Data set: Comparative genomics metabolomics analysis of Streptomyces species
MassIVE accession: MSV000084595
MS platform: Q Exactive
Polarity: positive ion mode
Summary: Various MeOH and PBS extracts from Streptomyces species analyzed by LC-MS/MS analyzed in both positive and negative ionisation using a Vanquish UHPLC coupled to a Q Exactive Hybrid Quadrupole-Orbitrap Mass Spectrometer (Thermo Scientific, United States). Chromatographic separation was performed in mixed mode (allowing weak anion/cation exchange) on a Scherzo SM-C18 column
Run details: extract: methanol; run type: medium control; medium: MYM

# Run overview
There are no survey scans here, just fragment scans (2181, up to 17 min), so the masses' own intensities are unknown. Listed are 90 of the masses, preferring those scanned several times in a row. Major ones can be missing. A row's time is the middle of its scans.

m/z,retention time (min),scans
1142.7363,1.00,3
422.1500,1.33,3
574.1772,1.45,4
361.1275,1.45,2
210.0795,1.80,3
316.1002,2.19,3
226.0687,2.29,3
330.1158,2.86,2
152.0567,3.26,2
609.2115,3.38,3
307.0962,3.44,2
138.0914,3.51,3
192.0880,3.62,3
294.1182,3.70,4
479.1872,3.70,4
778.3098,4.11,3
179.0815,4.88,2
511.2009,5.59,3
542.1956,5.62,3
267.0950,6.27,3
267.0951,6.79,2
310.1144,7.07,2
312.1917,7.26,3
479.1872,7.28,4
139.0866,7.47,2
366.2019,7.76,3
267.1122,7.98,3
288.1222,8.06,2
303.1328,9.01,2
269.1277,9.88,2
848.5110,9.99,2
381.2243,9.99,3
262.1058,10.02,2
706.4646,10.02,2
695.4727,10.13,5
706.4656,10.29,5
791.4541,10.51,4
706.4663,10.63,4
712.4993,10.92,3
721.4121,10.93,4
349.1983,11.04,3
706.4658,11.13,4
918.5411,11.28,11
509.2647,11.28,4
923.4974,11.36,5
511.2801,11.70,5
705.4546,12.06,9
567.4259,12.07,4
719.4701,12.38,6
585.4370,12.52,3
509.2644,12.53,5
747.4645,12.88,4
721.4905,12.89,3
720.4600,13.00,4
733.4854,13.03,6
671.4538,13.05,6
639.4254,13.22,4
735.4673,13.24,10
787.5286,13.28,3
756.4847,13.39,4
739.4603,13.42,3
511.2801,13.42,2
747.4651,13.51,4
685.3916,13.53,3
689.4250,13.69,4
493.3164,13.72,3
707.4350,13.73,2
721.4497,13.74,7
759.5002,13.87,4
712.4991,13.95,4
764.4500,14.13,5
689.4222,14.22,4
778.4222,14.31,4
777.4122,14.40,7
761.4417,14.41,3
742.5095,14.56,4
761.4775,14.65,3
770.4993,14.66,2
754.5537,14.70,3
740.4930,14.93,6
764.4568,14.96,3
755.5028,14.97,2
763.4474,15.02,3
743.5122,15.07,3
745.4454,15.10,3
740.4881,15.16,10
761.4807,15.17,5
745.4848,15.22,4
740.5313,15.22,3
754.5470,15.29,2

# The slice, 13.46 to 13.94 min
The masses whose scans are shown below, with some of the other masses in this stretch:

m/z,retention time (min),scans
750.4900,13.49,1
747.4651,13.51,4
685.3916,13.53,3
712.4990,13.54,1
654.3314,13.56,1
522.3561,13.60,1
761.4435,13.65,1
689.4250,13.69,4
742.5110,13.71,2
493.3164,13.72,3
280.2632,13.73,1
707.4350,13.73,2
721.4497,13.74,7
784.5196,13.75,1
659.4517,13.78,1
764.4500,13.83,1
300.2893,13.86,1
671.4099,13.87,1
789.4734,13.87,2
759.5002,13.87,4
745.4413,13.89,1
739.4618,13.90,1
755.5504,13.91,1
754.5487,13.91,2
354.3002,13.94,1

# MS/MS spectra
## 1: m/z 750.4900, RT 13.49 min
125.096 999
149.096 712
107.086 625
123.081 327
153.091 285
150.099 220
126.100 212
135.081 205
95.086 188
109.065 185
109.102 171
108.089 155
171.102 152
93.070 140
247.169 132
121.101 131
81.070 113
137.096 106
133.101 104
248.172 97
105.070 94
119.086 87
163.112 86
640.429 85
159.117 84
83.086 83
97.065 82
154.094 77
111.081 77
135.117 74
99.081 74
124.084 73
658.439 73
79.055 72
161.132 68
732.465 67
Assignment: Small ions: 171.102 C9H15O3+, 163.112 C11H15O+, 161.132 C12H17+, 159.117 C12H15+, 149.096 C10H13O+, 137.096 C9H13O+, 135.117 C10H15+, 135.081 C9H11O+, 133.101 C10H13+, 125.096 C8H13O+, 123.081 C8H11O+, 121.101 C9H13+, 119.086 C9H11+, 111.081 C7H11O+, 109.102 C8H13+, 109.065 C7H9O+, 107.086 C8H11+, 105.070 C8H9+, 99.081 C6H11O+, 97.065 C6H9O+, 95.086 C7H11+, 93.070 C7H9+, 83.086 C6H11+, 81.070 C6H9+, 79.055 C6H7+.

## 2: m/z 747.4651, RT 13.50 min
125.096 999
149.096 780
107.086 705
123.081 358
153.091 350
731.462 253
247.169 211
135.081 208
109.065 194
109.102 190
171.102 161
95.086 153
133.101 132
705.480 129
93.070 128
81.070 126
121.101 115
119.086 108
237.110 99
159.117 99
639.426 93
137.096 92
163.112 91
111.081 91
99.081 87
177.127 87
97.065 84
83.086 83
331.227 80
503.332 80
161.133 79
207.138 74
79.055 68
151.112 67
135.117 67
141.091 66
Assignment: Small ions: 171.102 C9H15O3+, 163.112 C11H15O+, 161.133 C12H17+, 159.117 C12H15+, 151.112 C10H15O+, 149.096 C10H13O+, 141.091 C8H13O2+, 137.096 C9H13O+, 135.117 C10H15+, 135.081 C9H11O+, 133.101 C10H13+, 125.096 C8H13O+, 123.081 C8H11O+, 121.101 C9H13+, 119.086 C9H11+, 111.081 C7H11O+, 109.102 C8H13+, 109.065 C7H9O+, 107.086 C8H11+, 99.081 C6H11O+, 97.065 C6H9O+, 95.086 C7H11+, 93.070 C7H9+, 83.086 C6H11+, 81.070 C6H9+, 79.055 C6H7+. Candidate ion formulas, none certain: C40H68NaO11+, score 0.31.

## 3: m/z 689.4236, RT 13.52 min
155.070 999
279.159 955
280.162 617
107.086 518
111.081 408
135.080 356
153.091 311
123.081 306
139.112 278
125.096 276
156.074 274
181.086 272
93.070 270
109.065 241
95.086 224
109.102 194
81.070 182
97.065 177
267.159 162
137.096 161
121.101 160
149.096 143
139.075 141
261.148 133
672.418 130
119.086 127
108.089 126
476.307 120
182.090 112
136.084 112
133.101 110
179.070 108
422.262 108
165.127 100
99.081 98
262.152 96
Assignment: Small ions: 165.127 C11H17O+, 155.070 C8H11O3+, 149.096 C10H13O+, 139.112 C9H15O+, 137.096 C9H13O+, 135.080 C9H11O+, 133.101 C10H13+, 125.096 C8H13O+, 123.081 C8H11O+, 121.101 C9H13+, 119.086 C9H11+, 111.081 C7H11O+, 109.102 C8H13+, 109.065 C7H9O+, 107.086 C8H11+, 99.081 C6H11O+, 97.065 C6H9O+, 95.086 C7H11+, 93.070 C7H9+, 81.070 C6H9+.

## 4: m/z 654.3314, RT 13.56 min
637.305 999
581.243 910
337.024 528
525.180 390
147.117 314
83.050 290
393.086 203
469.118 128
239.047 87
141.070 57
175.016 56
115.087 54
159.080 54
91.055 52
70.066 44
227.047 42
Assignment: Tentatively CC(C)(C)c1ccc(OP2(=O)OCC3(CO2)COP(=O)(Oc2ccc(C(C)(C)C)cc2C(C)(C)C)OC3)c(C(C)(C)C)c1 (C33H50O8P2, [M+NH4]+). (p = 0.65). Class: Organic phosphoric acids and derivatives.
Ranked candidates for C33H50O8P2 [M+NH4]+:
CC(C)(C)c1ccc(OP2(=O)OCC3(CO2)COP(=O)(Oc2ccc(C(C)(C)C)cc2C(C)(C)C)OC3)c(C(C)(C)C)c1: 0.65
something else: 0.35
Peaks:
83.050: C5H7O+
91.055: C7H7+
141.070: C11H9+
147.117: C11H15+
159.080: C11H11O+
175.016: C6H8O4P+
227.047: C10H12O4P+
239.047: C11H12O4P+
337.024: C11H15O8P2+
393.086: C15H23O8P2+
469.118: C21H27O8P2+
525.180: C25H35O8P2+
581.243: C29H43O8P2+ (loss of C4H11N)
637.305: C33H51O8P2+ (loss of NH3)

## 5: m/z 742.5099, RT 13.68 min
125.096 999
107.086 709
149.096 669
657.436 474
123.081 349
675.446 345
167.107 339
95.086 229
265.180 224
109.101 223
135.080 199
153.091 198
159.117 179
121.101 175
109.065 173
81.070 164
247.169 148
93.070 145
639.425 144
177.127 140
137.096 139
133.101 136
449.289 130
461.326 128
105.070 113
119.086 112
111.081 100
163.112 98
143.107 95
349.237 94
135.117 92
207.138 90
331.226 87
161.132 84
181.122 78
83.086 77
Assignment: Tentatively Nigericin, COC1CC(CC2CCC(C)C(C(C)C(=O)O)O2)OC2(OC(C)(C3CCC(C)(C4OC(C5OC(O)(CO)C(C)CC5C)CC4C)O3)CC2C)C1C (C40H68O11, [M+NH4]+). (p = 0.53).
Ranked candidates for C40H68O11 [M+NH4]+:
Nigericin, COC1CC(CC2CCC(C)C(C(C)C(=O)O)O2)OC2(OC(C)(C3CCC(C)(C4OC(C5OC(O)(CO)C(C)CC5C)CC4C)O3)CC2C)C1C: 0.53
Abierixin, COC1CC(CC(O)CCC(C)C=C(C)C(=O)O)OC2(OC(C)(C3CCC(C)(C4OC(C5OC(O)(CO)C(C)CC5C)CC4C)O3)CC2C)C1C: 0.12
CC1CC(C)C(O)(CO)OC1C1CC(C)C(C2(C)CCC(C3(C)CC(C)C4(OC(CC5CCC(C)C(C(C)C(=O)O)O5)CC(CO)C4C)O3)O2)O1: 0.04
something else: 0.31
Peaks:
81.070: C6H9+
83.086: C6H11+
93.070: C7H9+
95.086: C7H11+
105.070: C8H9+
107.086: C8H11+
109.065: C7H9O+
109.101: C8H13+
111.081: C7H11O+
119.086: C9H11+
121.101: C9H13+
123.081: C8H11O+
125.096: C8H13O+
133.101: C10H13+
135.080: C9H11O+
135.117: C10H15+
137.096: C9H13O+
143.107: C8H15O2+
149.096: C10H13O+
153.091: C9H13O2+
159.117: C12H15+
161.132: C12H17+
163.112: C11H15O+
167.107: C10H15O2+
177.127: C12H17O+
181.122: C11H17O2+
207.138: C13H19O2+
247.169: C16H23O2+
265.180: C16H25O3+
331.226: C21H31O3+
349.237: C21H33O4+
449.289: C26H41O6+
461.326: C28H45O5+
639.425: C39H59O7+
657.436: C39H61O8+
675.446: C39H63O9+

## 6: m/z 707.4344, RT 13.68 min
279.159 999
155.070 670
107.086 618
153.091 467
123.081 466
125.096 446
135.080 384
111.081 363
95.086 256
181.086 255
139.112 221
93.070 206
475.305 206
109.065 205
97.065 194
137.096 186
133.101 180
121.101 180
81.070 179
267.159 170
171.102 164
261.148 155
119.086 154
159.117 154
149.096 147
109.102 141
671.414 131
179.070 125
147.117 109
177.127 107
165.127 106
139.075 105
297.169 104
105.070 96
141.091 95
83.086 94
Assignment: Precursor loses 2 H2O to 671.414. Small ions: 171.102 C9H15O3+, 165.127 C11H17O+, 159.117 C12H15+, 155.070 C8H11O3+, 149.096 C10H13O+, 147.117 C11H15+, 141.091 C8H13O2+, 139.112 C9H15O+, 137.096 C9H13O+, 135.080 C9H11O+, 133.101 C10H13+, 125.096 C8H13O+, 123.081 C8H11O+, 121.101 C9H13+, 119.086 C9H11+, 111.081 C7H11O+, 109.102 C8H13+, 109.065 C7H9O+, 107.086 C8H11+, 105.070 C8H9+, 97.065 C6H9O+, 95.086 C7H11+, 93.070 C7H9+, 83.086 C6H11+, 81.070 C6H9+. Candidate ion formulas, none certain: C39H63O11+, score 0.10; C37H64NaO11+, score 0.10.

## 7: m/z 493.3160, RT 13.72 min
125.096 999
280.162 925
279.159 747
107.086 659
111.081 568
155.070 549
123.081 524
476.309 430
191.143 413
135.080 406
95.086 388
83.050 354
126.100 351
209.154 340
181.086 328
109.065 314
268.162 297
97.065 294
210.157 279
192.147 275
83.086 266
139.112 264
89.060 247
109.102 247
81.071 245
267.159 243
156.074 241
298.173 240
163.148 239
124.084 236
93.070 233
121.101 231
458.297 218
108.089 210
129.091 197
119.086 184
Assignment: Ion formula probably C28H45O7+. Another ion of the same compound would help confirm this. (p = 0.53).
Peaks:
81.071: C6H9+
83.050: C5H7O+
83.086: C6H11+
93.070: C7H9+
95.086: C7H11+
97.065: C6H9O+
107.086: C8H11+
109.065: C7H9O+
109.102: C8H13+
111.081: C7H11O+
119.086: C9H11+
121.101: C9H13+
123.081: C8H11O+
125.096: C8H13O+
129.091: C7H13O2+
135.080: C9H11O+
139.112: C9H15O+
155.070: C8H11O3+
163.148: C12H19+
181.086: C10H13O3+
191.143: C13H19O+
209.154: C13H21O2+
267.159: C15H23O4+
279.159: C16H23O4+

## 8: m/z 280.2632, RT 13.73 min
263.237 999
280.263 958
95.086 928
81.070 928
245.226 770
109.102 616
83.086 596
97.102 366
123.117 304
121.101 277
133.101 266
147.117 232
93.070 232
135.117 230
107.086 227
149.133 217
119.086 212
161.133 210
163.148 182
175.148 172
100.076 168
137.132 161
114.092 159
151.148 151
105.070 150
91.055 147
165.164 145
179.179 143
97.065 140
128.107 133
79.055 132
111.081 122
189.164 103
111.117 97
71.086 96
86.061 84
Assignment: Ion formula C18H34NO+; adduct and structure open. (p = 0.99). Class: Fatty Acyls.
Peaks:
71.086: C5H11+
79.055: C6H7+
81.070: C6H9+
83.086: C6H11+
86.061: C4H8NO+
91.055: C7H7+
93.070: C7H9+
95.086: C7H11+
97.065: C6H9O+
97.102: C7H13+
100.076: C5H10NO+
105.070: C8H9+
107.086: C8H11+
109.102: C8H13+
111.081: C7H11O+
111.117: C8H15+
114.092: C6H12NO+
119.086: C9H11+
121.101: C9H13+
123.117: C9H15+
128.107: C7H14NO+
133.101: C10H13+
135.117: C10H15+
137.132: C10H17+
147.117: C11H15+
149.133: C11H17+
151.148: C11H19+
163.148: C12H19+
165.164: C12H21+
179.179: C13H23+
245.226: C18H29+ (loss of H2O + NH3)
263.237: C18H31O+ (loss of NH3)
280.263: C18H34NO+ (precursor)

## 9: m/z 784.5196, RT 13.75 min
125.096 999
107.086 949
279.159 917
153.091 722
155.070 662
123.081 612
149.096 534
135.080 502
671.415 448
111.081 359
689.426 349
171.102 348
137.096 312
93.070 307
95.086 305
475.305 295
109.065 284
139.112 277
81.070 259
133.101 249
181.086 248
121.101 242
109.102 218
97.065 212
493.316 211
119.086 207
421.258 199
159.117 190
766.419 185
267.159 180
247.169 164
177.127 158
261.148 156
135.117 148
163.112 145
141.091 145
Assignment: C42H74NO12+; most likely C42H70O12 as [M+NH4]+. No structure assigned. (p = 0.99).
Peaks:
81.070: C6H9+
93.070: C7H9+
95.086: C7H11+
97.065: C6H9O+
107.086: C8H11+
109.065: C7H9O+
109.102: C8H13+
111.081: C7H11O+
119.086: C9H11+
121.101: C9H13+
123.081: C8H11O+
125.096: C8H13O+
133.101: C10H13+
135.080: C9H11O+
135.117: C10H15+
137.096: C9H13O+
139.112: C9H15O+
141.091: C8H13O2+
149.096: C10H13O+
153.091: C9H13O2+
155.070: C8H11O3+
159.117: C12H15+
163.112: C11H15O+
171.102: C9H15O3+
177.127: C12H17O+
181.086: C10H13O3+
247.169: C16H23O2+
261.148: C16H21O3+
267.159: C15H23O4+
279.159: C16H23O4+
421.258: C24H37O6+
475.305: C28H43O6+
493.316: C28H45O7+
671.415: C39H59O9+
689.426: C39H61O10+

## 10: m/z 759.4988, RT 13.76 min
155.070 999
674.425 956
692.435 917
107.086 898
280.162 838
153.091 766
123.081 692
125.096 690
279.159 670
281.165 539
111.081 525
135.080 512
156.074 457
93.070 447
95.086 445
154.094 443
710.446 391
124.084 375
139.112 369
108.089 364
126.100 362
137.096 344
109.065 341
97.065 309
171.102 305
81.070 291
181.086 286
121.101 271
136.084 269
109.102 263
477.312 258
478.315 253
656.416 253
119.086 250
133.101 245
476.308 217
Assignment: C39H71N2O12+; most likely C39H67NO12 as [M+NH4]+. No structure assigned. (p = 0.79).
Peaks:
81.070: C6H9+
93.070: C7H9+
95.086: C7H11+
97.065: C6H9O+
107.086: C8H11+
109.065: C7H9O+
109.102: C8H13+
111.081: C7H11O+
119.086: C9H11+
121.101: C9H13+
123.081: C8H11O+
125.096: C8H13O+
133.101: C10H13+
135.080: C9H11O+
137.096: C9H13O+
139.112: C9H15O+
153.091: C9H13O2+
155.070: C8H11O3+
171.102: C9H15O3+
181.086: C10H13O3+
279.159: C16H23O4+
281.165: C18H21N2O+
656.416: C38H58NO8+
674.425: C35H62O12+•

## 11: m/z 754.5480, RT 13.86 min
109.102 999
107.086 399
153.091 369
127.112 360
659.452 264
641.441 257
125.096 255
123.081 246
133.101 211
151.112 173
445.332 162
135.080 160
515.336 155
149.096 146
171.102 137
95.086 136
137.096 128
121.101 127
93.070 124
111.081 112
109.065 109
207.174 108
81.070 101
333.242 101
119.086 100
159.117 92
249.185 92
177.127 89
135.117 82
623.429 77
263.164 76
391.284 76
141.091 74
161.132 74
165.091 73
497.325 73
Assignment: Ion formula probably C42H76NO10+. (p = 0.59).
Peaks:
81.070: C6H9+
93.070: C7H9+
95.086: C7H11+
107.086: C8H11+
109.065: C7H9O+
109.102: C8H13+
111.081: C7H11O+
119.086: C9H11+
121.101: C9H13+
123.081: C8H11O+
125.096: C8H13O+
127.112: C8H15O+
133.101: C10H13+
135.080: C9H11O+
135.117: C10H15+
137.096: C9H13O+
141.091: C8H13O2+
149.096: C10H13O+
151.112: C10H15O+
153.091: C9H13O2+
159.117: C12H15+
161.132: C12H17+
165.091: C10H13O2+
171.102: C9H15O3+
177.127: C12H17O+
207.174: C14H23O+
249.185: C16H25O2+
263.164: C16H23O3+
333.242: C21H33O3+
391.284: C24H39O4+
445.332: C28H45O4+
641.441: C39H61O7+
659.452: C39H63O8+

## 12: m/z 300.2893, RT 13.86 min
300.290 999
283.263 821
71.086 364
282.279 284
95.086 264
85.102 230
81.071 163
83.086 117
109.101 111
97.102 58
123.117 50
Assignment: [M+H]+ of C18H37NO2; probably Palmitoylethanolamide, CCCCCCCCCCCCCCCC(=O)NCCO or a near isomer. (p = 0.76).
Peaks:
71.086: C5H11+
81.071: C6H9+
83.086: C6H11+
85.102: C6H13+
95.086: C7H11+
97.102: C7H13+
109.101: C8H13+
123.117: C9H15+
282.279: C18H36NO+ (loss of H2O)
283.263: C18H35O2+ (loss of NH3)
300.290: C18H38NO2+ (precursor)

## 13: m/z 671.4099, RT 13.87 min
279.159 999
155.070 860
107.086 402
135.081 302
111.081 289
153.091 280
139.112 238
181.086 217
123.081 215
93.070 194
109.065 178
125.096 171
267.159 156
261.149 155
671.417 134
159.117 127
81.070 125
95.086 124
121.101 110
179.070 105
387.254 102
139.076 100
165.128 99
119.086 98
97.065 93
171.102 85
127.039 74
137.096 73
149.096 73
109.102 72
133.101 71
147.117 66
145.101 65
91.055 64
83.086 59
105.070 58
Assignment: Small ions: 171.102 C9H15O3+, 165.128 C11H17O+, 159.117 C12H15+, 155.070 C8H11O3+, 149.096 C10H13O+, 147.117 C11H15+, 145.101 C11H13+, 139.112 C9H15O+, 139.076 C8H11O2+, 137.096 C9H13O+, 135.081 C9H11O+, 133.101 C10H13+, 127.039 C6H7O3+, 125.096 C8H13O+, 123.081 C8H11O+, 121.101 C9H13+, 119.086 C9H11+, 111.081 C7H11O+, 109.102 C8H13+, 109.065 C7H9O+, 107.086 C8H11+, 105.070 C8H9+, 97.065 C6H9O+, 95.086 C7H11+, 93.070 C7H9+, 91.055 C7H7+, 83.086 C6H11+, 81.070 C6H9+. Candidate ion formulas, none certain: C46H55O4+, score 0.39.

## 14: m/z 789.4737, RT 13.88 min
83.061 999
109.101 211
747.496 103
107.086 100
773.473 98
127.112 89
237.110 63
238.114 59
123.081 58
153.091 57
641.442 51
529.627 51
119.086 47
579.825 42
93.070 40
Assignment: Small ions: 153.091 C9H13O2+, 127.112 C8H15O+, 123.081 C8H11O+, 109.101 C8H13+, 107.086 C8H11+, 83.061 C4H7N2+.

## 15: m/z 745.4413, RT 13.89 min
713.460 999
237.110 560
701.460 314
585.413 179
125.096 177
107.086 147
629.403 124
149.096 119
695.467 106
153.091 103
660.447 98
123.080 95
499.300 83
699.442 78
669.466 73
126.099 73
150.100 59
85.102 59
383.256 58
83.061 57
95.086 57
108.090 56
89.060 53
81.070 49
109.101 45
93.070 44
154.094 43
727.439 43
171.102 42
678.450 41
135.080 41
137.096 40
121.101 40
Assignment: Small ions: 153.091 C9H13O2+, 149.096 C10H13O+, 125.096 C8H13O+, 123.080 C8H11O+, 107.086 C8H11+, 95.086 C7H11+, 89.060 C4H9O2+, 85.102 C6H13+.

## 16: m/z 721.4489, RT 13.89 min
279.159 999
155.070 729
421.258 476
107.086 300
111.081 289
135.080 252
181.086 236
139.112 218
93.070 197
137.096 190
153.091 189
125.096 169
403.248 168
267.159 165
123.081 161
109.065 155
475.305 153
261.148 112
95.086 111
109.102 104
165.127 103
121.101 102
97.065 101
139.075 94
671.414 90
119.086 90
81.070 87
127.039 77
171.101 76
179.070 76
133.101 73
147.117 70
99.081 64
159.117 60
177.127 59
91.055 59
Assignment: Ion formula probably C40H65O11+. (p = 0.68).
Peaks:
81.070: C6H9+
91.055: C7H7+
93.070: C7H9+
95.086: C7H11+
97.065: C6H9O+
99.081: C6H11O+
107.086: C8H11+
109.065: C7H9O+
109.102: C8H13+
111.081: C7H11O+
119.086: C9H11+
121.101: C9H13+
123.081: C8H11O+
125.096: C8H13O+
127.039: C6H7O3+
133.101: C10H13+
135.080: C9H11O+
137.096: C9H13O+
139.075: C8H11O2+
139.112: C9H15O+
147.117: C11H15+
153.091: C9H13O2+
155.070: C8H11O3+
159.117: C12H15+
165.127: C11H17O+
171.101: C9H15O3+
177.127: C12H17O+
179.070: C10H11O3+
181.086: C10H13O3+
261.148: C16H21O3+
267.159: C15H23O4+
279.159: C16H23O4+
403.248: C24H35O5+
421.258: C24H37O6+
475.305: C28H43O6+

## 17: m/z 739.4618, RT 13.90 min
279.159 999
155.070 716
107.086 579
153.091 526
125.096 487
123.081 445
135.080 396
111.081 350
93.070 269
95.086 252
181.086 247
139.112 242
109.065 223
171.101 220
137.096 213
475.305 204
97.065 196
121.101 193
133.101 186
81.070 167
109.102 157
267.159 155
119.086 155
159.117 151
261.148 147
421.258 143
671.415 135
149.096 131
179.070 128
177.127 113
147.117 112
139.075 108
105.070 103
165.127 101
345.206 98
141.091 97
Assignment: C40H67O12+; most likely C40H66O12 as [M+H]+. No structure assigned. (p = 0.77).
Peaks:
81.070: C6H9+
93.070: C7H9+
95.086: C7H11+
97.065: C6H9O+
105.070: C8H9+
107.086: C8H11+
109.065: C7H9O+
109.102: C8H13+
111.081: C7H11O+
119.086: C9H11+
121.101: C9H13+
123.081: C8H11O+
125.096: C8H13O+
133.101: C10H13+
135.080: C9H11O+
137.096: C9H13O+
139.075: C8H11O2+
139.112: C9H15O+
141.091: C8H13O2+
147.117: C11H15+
149.096: C10H13O+
153.091: C9H13O2+
155.070: C8H11O3+
159.117: C12H15+
165.127: C11H17O+
171.101: C9H15O3+
177.127: C12H17O+
179.070: C10H11O3+
181.086: C10H13O3+
261.148: C16H21O3+
267.159: C15H23O4+
279.159: C16H23O4+
345.206: C21H29O4+
421.258: C24H37O6+
475.305: C28H43O6+
671.415: C39H59O9+

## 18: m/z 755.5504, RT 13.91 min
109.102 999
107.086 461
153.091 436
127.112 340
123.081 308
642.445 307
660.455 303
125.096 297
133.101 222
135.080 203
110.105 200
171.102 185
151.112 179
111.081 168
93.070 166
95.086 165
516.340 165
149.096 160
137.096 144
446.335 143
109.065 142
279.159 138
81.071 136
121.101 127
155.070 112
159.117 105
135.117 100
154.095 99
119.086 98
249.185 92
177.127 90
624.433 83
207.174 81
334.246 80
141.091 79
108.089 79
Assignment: Small ions: 171.102 C9H15O3+, 159.117 C12H15+, 155.070 C8H11O3+, 151.112 C10H15O+, 149.096 C10H13O+, 141.091 C8H13O2+, 137.096 C9H13O+, 135.117 C10H15+, 135.080 C9H11O+, 133.101 C10H13+, 127.112 C8H15O+, 125.096 C8H13O+, 123.081 C8H11O+, 121.101 C9H13+, 119.086 C9H11+, 111.081 C7H11O+, 109.102 C8H13+, 109.065 C7H9O+, 107.086 C8H11+, 95.086 C7H11+, 93.070 C7H9+, 81.071 C6H9+.

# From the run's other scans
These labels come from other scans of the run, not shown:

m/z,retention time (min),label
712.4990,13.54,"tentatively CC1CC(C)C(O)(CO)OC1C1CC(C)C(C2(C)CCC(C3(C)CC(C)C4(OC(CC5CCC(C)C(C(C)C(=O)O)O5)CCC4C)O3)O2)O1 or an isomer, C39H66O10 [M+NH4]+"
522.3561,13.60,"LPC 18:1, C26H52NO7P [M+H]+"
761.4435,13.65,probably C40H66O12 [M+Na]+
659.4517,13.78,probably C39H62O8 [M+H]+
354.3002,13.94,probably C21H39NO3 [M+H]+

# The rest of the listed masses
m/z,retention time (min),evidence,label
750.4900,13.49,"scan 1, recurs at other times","unlabelled (perhaps background, or a peak's tail)"
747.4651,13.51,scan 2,unlabelled
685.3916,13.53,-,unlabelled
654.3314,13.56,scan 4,"tentatively CC(C)(C)c1ccc(OP2(=O)OCC3(CO2)COP(=O)(Oc2ccc(C(C)(C)C)cc2C(C)(C)C)OC3)c(C(C)(C)C)c1, C33H50O8P2 [M+NH4]+, usually a lab contaminant"
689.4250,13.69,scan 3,unlabelled
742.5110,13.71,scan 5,"tentatively Nigericin, C40H68O11 [M+NH4]+"
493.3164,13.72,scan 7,tentatively C28H45O7+
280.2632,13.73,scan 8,C18H34NO+
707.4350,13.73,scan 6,unlabelled
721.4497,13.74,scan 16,tentatively C40H65O11+
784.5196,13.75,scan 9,probably C42H70O12 [M+NH4]+
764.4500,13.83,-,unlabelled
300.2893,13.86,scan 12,"likely Palmitoylethanolamide or an isomer, C18H37NO2 [M+H]+"
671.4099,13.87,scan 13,unlabelled
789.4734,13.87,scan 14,unlabelled
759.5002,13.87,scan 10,probably C39H67NO12 [M+NH4]+
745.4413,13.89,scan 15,unlabelled
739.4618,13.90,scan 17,probably C40H66O12 [M+H]+
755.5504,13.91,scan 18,unlabelled
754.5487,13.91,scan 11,tentatively C42H76NO10+